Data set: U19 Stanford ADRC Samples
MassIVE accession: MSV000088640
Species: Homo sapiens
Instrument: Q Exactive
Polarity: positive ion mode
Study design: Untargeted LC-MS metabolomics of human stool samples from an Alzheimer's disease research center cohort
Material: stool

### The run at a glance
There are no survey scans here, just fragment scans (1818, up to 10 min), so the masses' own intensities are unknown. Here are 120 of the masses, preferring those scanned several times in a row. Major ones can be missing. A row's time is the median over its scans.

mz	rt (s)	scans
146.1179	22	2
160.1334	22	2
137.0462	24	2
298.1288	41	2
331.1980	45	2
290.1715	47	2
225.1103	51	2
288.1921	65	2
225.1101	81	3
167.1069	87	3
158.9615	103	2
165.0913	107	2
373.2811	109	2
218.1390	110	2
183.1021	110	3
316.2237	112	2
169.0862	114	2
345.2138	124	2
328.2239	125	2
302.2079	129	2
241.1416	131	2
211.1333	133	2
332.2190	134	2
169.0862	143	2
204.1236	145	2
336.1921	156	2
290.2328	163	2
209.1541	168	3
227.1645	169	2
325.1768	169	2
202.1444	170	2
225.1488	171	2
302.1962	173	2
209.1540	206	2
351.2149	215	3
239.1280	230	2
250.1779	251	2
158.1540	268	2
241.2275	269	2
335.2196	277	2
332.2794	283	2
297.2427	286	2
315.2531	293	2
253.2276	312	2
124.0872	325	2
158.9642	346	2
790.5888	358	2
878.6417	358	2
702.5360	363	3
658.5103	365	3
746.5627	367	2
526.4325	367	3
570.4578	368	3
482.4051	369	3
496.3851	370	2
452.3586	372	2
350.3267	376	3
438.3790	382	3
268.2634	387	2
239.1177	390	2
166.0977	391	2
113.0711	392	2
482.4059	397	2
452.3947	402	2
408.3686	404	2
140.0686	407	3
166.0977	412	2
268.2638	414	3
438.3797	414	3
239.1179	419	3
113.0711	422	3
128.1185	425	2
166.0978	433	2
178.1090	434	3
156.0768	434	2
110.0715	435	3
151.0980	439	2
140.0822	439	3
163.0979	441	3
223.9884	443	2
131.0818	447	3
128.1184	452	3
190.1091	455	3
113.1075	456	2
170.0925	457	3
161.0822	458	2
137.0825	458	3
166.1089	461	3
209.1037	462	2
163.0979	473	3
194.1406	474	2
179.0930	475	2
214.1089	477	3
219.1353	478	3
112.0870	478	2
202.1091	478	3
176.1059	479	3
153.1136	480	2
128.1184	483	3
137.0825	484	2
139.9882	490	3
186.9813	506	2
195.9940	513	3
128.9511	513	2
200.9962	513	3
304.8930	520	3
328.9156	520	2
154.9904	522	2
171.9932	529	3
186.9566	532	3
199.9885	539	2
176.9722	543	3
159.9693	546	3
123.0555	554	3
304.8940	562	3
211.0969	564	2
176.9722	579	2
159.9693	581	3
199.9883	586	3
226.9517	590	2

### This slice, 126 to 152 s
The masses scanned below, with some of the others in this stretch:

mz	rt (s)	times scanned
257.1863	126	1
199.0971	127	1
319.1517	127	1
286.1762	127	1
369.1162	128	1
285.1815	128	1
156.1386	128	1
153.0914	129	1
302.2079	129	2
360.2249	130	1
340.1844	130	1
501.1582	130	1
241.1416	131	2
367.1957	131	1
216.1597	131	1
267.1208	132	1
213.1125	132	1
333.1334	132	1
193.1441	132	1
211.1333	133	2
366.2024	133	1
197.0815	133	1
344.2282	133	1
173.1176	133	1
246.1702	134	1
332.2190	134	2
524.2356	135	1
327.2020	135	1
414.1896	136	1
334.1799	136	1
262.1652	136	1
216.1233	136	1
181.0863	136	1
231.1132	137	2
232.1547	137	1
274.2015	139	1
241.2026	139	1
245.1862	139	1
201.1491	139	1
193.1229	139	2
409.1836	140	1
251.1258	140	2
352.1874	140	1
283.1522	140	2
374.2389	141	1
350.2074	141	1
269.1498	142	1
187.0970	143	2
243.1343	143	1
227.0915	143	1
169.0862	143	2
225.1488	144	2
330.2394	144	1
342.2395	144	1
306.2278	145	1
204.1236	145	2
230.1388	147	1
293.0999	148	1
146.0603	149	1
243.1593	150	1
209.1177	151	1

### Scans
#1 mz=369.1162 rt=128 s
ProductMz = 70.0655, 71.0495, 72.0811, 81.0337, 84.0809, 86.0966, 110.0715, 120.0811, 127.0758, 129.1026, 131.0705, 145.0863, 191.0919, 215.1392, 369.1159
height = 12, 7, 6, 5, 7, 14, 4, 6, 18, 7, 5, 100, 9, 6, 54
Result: By mass alone: 145.0863 C7H13O3+, 127.0758 C7H11O2+, 86.0966 C5H12N+, 71.0495 C4H7O+, 70.0655 C4H8N+. Ranked ion formulas (unconfirmed): C13H17N6O7+, score 0.14. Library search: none.

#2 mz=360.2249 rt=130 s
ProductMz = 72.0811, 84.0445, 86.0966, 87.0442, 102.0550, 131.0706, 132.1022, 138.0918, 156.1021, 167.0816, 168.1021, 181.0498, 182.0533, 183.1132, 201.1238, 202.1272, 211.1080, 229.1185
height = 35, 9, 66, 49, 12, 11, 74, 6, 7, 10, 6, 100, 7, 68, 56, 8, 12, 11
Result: By mass alone: 132.1022 C6H14NO2+, 102.0550 C4H8NO2+, 87.0442 C4H7O2+, 86.0966 C5H12N+, 72.0811 C4H10N+. No formula scored well. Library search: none.

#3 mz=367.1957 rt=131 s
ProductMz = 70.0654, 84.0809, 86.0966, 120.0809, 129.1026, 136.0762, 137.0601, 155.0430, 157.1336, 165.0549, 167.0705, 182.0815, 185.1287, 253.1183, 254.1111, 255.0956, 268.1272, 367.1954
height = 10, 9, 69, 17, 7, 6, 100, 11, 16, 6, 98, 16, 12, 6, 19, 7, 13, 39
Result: Likely formula C15H28N4O5 ([M+Na]+, ion C15H28N4NaO5+). Another ion of the same compound would help confirm this. (p = 0.86)

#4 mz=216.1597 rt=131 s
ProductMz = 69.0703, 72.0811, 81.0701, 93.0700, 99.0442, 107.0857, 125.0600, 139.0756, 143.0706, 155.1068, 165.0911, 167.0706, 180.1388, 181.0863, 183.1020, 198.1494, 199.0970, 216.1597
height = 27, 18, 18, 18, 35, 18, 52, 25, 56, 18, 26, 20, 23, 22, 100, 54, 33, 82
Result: Losses from the precursor: H2O to 198.1494, 2 H2O to 180.1388. Fragment formulas: 198.1494 C11H20NO2+, 180.1388 C11H18NO+, 143.0706 C7H11O3+, 139.0756 C8H11O2+, 99.0442 C5H7O2+, 69.0703 C5H9+. The ion is C11H22NO3+. (p = 0.98)

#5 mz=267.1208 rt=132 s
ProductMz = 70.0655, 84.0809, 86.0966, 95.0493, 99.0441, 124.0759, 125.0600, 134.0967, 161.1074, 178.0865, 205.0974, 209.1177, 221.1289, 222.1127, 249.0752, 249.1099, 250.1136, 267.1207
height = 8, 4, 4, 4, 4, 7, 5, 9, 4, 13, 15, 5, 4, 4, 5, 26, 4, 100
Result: Losses from the precursor: H2O to 249.1099. By mass alone: 161.1074 C10H13N2+, 134.0967 C9H12N+, 125.0600 C7H9O2+, 124.0759 C7H10NO+, 70.0655 C4H8N+. No formula scored well. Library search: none.

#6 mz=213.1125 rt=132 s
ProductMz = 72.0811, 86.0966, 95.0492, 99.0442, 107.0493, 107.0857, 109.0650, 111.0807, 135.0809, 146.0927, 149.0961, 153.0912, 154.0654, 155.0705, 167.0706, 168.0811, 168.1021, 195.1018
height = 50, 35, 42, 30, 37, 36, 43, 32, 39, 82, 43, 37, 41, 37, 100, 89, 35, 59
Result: Losses from the precursor: H2O to 195.1018, C2H6O to 167.0706, C2H4O2 to 153.0912, CH2O2 + H2O to 149.0961. By mass alone: 149.0961 C10H13O+, 146.0927 C5H12N3O2+, 109.0650 C7H9O+, 95.0492 C6H7O+, 72.0811 C4H10N+. No formula scored well. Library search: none.

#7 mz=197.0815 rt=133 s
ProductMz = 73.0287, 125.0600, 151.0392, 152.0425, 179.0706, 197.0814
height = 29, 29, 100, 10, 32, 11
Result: Losses from the precursor: H2O to 179.0706, C2H6O to 151.0392. Fragment formulas: 179.0706 C10H11O3+, 151.0392 C8H7O3+, 73.0287 C3H5O2+. [M+H]+ of C10H12O4; best candidate, uncertain: beta-Hydroxypropiovanillone, COc1cc(C(=O)CCO)ccc1O. (p = 0.57).
Possible structures for C10H12O4 [M+H]+ (probability):
beta-Hydroxypropiovanillone, COc1cc(C(=O)CCO)ccc1O: 57%
3-hydroxy-1-(3-hydroxy-4-methoxyphenyl)propan-1-one, COc1ccc(C(=O)CCO)cc1O: 3%
something else: 40%

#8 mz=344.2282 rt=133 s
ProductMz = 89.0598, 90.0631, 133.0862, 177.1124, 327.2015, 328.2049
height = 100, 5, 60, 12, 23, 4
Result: Assigned product ions: 327.2015 C14H31O8+, 177.1124 C8H17O4+, 133.0862 C6H13O3+, 89.0598 C4H9O2+. Best structure, with high confidence: heptaethylene glycol, OCCOCCOCCOCCOCCOCCOCCO (C14H30O8, [M+NH4]+). (p = 0.96). Class: Organooxygen compounds.
Possible structures for C14H30O8 [M+NH4]+ (probability):
heptaethylene glycol, OCCOCCOCCOCCOCCOCCOCCO: 96%
something else: 4%

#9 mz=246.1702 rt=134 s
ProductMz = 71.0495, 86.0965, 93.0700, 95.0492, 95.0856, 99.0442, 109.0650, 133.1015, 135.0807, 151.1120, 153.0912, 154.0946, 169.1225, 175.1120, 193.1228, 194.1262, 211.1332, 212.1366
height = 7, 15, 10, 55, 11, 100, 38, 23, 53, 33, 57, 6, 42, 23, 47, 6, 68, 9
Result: Peaks explained: 211.1332 C12H19O3+, 99.0442 C5H7O2+. The ion is C12H24NO4+. (p = 1.00)

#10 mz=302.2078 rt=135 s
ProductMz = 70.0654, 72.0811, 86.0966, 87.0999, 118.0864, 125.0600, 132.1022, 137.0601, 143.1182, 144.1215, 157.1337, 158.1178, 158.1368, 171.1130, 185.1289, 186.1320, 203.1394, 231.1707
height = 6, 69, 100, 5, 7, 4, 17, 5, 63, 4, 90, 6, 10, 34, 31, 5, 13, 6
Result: Assigned ions: 157.1337 C8H17N2O+, 86.0966 C5H12N+. Likely formula C14H27N3O4 ([M+H]+, ion C14H28N3O4+). (p = 0.98)

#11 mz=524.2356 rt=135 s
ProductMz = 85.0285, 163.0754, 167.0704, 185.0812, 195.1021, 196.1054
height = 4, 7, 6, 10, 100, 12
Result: Assigned product ions: 195.1021 C11H15O3+, 185.0812 C9H13O4+, 167.0704 C9H11O3+, 163.0754 C10H11O2+, 85.0285 C4H5O2+. Likely formula C22H34O13 ([M+NH4]+, ion C22H38NO13+). (p = 0.98)

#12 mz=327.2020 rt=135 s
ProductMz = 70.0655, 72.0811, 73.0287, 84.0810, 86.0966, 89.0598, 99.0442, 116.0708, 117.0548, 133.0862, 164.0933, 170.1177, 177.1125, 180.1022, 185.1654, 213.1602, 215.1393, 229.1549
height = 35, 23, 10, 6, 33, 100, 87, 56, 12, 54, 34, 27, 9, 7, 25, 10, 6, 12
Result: Elutes with scan 8, and together they fit one molecule, C14H30O8, as [M+NH4]+ there and [M+H]+ here. From this scan alone: By mass alone: 133.0862 C6H13O3+, 116.0708 C5H10NO2+, 99.0442 C5H7O2+, 89.0598 C4H9O2+, 70.0655 C4H8N+. No formula scored well. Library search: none.

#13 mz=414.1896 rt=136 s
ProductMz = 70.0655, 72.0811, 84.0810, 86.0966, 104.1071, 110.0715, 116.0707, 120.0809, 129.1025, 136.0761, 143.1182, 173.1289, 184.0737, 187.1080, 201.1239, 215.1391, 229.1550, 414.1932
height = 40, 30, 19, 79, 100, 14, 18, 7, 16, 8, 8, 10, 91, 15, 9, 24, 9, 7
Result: Fragments: 184.0737 C5H15NO4P+, 104.1071 C5H14NO+. A weak lead: LPC 8:1;O2, C16H32NO9P, [M+H]+. (p = 0.87)

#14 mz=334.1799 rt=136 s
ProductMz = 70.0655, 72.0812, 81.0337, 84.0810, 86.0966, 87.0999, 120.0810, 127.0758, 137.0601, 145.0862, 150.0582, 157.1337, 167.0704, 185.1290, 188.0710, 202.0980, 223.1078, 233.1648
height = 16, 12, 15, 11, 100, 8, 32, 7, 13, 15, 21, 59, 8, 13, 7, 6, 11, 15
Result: Likely formula C14H27N3O4S ([M+H]+, ion C14H28N3O4S+). (p = 0.94)

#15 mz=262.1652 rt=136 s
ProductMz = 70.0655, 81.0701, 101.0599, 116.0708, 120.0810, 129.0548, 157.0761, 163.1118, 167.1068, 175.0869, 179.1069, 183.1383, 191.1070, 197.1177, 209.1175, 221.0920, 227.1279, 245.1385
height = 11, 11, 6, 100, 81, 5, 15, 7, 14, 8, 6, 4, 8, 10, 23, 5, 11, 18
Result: Fragments: 245.1385 C12H21O5+, 227.1279 C12H19O4+, 209.1175 C12H17O3+, 197.1177 C11H17O3+, 167.1068 C10H15O2+, 81.0701 C6H9+. The ion is C12H24NO5+. (p = 1.00)

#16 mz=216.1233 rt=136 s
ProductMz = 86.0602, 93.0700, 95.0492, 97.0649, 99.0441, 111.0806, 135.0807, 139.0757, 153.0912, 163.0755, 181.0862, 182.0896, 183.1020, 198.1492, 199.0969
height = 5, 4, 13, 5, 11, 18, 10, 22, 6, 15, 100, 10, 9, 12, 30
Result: Assigned ions: 199.0969 C10H15O4+, 181.0862 C10H13O3+, 139.0757 C8H11O2+. The ion is C10H18NO4+. (p = 1.00)

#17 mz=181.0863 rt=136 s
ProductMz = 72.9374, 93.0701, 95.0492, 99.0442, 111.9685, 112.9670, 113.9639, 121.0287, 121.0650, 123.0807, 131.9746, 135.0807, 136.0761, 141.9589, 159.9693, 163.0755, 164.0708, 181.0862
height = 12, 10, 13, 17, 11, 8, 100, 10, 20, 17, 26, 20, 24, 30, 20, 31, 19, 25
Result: Losses from the precursor: H2O to 163.0755, CH2O2 to 135.0807, C2H4O2 to 121.0650. Fragments: 163.0755 C10H11O2+, 135.0807 C9H11O+, 123.0807 C8H11O+, 121.0650 C8H9O+. Best ion formula, uncertain: C10H13O3+. Much of the strong signal is not assigned to this ion.

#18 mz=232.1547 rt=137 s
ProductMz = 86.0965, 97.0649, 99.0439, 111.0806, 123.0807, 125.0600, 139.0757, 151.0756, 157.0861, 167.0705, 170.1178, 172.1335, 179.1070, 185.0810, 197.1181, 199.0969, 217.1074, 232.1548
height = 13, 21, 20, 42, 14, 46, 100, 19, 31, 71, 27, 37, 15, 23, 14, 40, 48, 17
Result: Assigned ions: 139.0757 C8H11O2+, 125.0600 C7H9O2+. The ion is C11H22NO4+. (p = 1.00)

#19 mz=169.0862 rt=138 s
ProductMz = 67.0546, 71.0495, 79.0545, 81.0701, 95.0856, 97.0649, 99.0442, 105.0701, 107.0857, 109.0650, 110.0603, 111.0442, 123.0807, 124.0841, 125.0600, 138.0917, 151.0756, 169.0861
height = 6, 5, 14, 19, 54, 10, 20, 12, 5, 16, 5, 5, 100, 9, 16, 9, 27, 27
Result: Fragments: 123.0807 C8H11O+, 95.0856 C7H11+. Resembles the [M+H]+ spectrum of Terrein (CCCC1CC(=O)C(=O)C1=O, m/z 155.0703); the precursor differs by +CH2. Formula C9H12O3, [M+H]+. The scaffold is a hypothesis.

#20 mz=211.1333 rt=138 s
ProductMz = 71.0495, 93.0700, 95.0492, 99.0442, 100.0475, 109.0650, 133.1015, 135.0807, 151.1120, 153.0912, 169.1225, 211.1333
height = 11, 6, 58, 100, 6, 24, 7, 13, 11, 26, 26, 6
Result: Assigned product ions: 153.0912 C9H13O2+, 99.0442 C5H7O2+, 95.0492 C6H7O+. The ion is C12H19O3+. (p = 1.00)

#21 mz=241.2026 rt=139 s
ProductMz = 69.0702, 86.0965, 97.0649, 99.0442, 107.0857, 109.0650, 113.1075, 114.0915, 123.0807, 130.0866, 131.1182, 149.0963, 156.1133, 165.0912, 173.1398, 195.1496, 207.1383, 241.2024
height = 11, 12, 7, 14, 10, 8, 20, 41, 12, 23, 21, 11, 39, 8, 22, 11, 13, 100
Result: Fragment formulas: 173.1398 C7H17N4O+, 156.1133 C7H14N3O+, 131.1182 C6H15N2O+, 123.0807 C8H11O+, 114.0915 C6H12NO+, 113.1075 C6H13N2+. Likely formula C12H24N4O ([M+H]+, ion C12H25N4O+). (p = 0.96).
Possible structures for C12H24N4O [M+H]+ (probability):
CC(=O)NCCCCNC(N)=NCC=C(C)C: 44%
CC(=O)NCCCCN(CC=C(C)C)C(=N)N: 15%
something else: 41%

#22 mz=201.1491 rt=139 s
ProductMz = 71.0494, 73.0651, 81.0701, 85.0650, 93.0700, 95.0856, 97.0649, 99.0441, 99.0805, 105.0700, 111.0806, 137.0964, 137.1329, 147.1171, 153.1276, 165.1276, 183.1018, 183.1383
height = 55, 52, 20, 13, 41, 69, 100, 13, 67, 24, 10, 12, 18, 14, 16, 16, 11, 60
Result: Assigned ions: 97.0649 C6H9O+, 95.0856 C7H11+. The ion is C11H21O3+. (p = 1.00)

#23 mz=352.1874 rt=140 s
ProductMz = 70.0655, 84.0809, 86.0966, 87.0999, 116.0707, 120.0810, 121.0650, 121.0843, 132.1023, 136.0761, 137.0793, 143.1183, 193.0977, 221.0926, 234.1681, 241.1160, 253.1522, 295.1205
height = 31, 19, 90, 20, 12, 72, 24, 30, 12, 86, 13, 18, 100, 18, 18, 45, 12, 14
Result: Peaks explained: 193.0977 C10H13N2O2+, 136.0761 C8H10NO+, 120.0810 C8H10N+, 86.0966 C5H12N+. Likely formula C17H25N3O5 ([M+H]+, ion C17H26N3O5+). (p = 0.98)

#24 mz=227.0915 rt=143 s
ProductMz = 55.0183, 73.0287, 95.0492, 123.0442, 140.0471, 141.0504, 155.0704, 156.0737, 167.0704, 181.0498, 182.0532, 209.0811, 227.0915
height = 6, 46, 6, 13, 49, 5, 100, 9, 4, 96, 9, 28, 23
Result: Peaks explained: 209.0811 C11H13O4+, 181.0498 C9H9O4+, 155.0704 C8H11O3+, 123.0442 C7H7O2+, 73.0287 C3H5O2+, 55.0183 C3H3O+. Likely formula C11H14O5 ([M+H]+, ion C11H15O5+). (p = 1.00).
Possible structures for C11H14O5 [M+H]+ (probability):
COc1cc(C(=O)CCO)cc(OC)c1O: 44%
COc1cc(C(=O)CCO)cc(CO)c1O: 3%
something else: 53%

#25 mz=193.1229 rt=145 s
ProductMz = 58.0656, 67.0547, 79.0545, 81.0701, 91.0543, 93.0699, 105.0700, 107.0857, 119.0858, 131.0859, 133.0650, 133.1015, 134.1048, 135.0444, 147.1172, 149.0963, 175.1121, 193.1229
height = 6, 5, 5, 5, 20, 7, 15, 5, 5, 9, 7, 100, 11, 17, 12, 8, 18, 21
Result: The ion is C12H17O2+. (p = 1.00)

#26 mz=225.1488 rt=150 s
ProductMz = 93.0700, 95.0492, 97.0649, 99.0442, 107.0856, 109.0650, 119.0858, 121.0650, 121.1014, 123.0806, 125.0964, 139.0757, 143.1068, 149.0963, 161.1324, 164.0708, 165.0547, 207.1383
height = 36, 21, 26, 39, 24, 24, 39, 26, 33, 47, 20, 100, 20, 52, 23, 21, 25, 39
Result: Assigned ions: 207.1383 C13H19O2+, 149.0963 C10H13O+, 139.0757 C8H11O2+, 123.0806 C8H11O+. The ion is C13H21O3+. (p = 1.00)

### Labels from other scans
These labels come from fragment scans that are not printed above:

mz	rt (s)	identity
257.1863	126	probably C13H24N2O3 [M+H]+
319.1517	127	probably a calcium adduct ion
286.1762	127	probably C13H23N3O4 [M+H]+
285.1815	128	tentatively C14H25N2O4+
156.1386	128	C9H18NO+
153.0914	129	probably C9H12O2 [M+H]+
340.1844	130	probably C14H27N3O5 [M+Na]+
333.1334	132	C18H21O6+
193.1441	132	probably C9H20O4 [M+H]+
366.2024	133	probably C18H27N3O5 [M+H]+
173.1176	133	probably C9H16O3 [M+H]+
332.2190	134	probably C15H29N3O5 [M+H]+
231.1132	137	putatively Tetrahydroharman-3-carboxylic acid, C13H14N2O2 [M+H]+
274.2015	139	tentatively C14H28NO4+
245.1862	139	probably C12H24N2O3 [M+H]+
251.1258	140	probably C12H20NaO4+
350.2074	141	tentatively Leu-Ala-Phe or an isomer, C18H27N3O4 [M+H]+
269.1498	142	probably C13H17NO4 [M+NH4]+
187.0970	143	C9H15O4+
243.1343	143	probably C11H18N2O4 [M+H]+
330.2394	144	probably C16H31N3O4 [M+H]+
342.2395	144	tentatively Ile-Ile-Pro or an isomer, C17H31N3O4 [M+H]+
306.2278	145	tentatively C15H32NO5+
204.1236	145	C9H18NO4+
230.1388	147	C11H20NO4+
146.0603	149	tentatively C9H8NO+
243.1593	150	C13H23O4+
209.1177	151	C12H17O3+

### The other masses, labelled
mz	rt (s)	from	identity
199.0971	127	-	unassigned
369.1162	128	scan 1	unassigned
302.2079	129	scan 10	probably C14H27N3O4 [M+H]+
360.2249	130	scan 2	unassigned
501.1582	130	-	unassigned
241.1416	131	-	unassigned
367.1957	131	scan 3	probably C15H28N4O5 [M+Na]+
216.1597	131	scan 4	C11H22NO3+
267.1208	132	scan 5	unassigned
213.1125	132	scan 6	unassigned
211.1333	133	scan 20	C12H19O3+
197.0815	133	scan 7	tentatively beta-Hydroxypropiovanillone, C10H12O4 [M+H]+
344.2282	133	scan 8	heptaethylene glycol, C14H30O8 [M+NH4]+, usually a lab contaminant
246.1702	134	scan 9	C12H24NO4+
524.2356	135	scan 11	probably C22H34O13 [M+NH4]+
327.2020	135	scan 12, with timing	probably [M+H]+ of the molecule that gives 344.2282 (heptaethylene glycol), usually a lab contaminant
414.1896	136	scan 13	tentatively LPC 8:1;O2, C16H32NO9P [M+H]+
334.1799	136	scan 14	probably C14H27N3O4S [M+H]+
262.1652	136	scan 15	C12H24NO5+
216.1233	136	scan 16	C10H18NO4+
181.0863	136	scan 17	tentatively C10H13O3+ (the spectrum may be mixed)
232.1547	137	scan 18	C11H22NO4+
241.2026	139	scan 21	probably C12H24N4O [M+H]+
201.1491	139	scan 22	C11H21O3+
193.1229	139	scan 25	C12H17O2+
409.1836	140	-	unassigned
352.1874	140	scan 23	probably C17H25N3O5 [M+H]+
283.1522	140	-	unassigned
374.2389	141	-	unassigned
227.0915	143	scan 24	probably C11H14O5 [M+H]+
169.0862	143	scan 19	probably C9H12O3 [M+H]+
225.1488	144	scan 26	C13H21O3+
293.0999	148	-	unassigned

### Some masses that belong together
- At 133 s, 2 masses probably come from one molecule, heptaethylene glycol (C14H30O8), usually a lab contaminant: 344.2282 [M+NH4]+ and 327.2020 [M+H]+.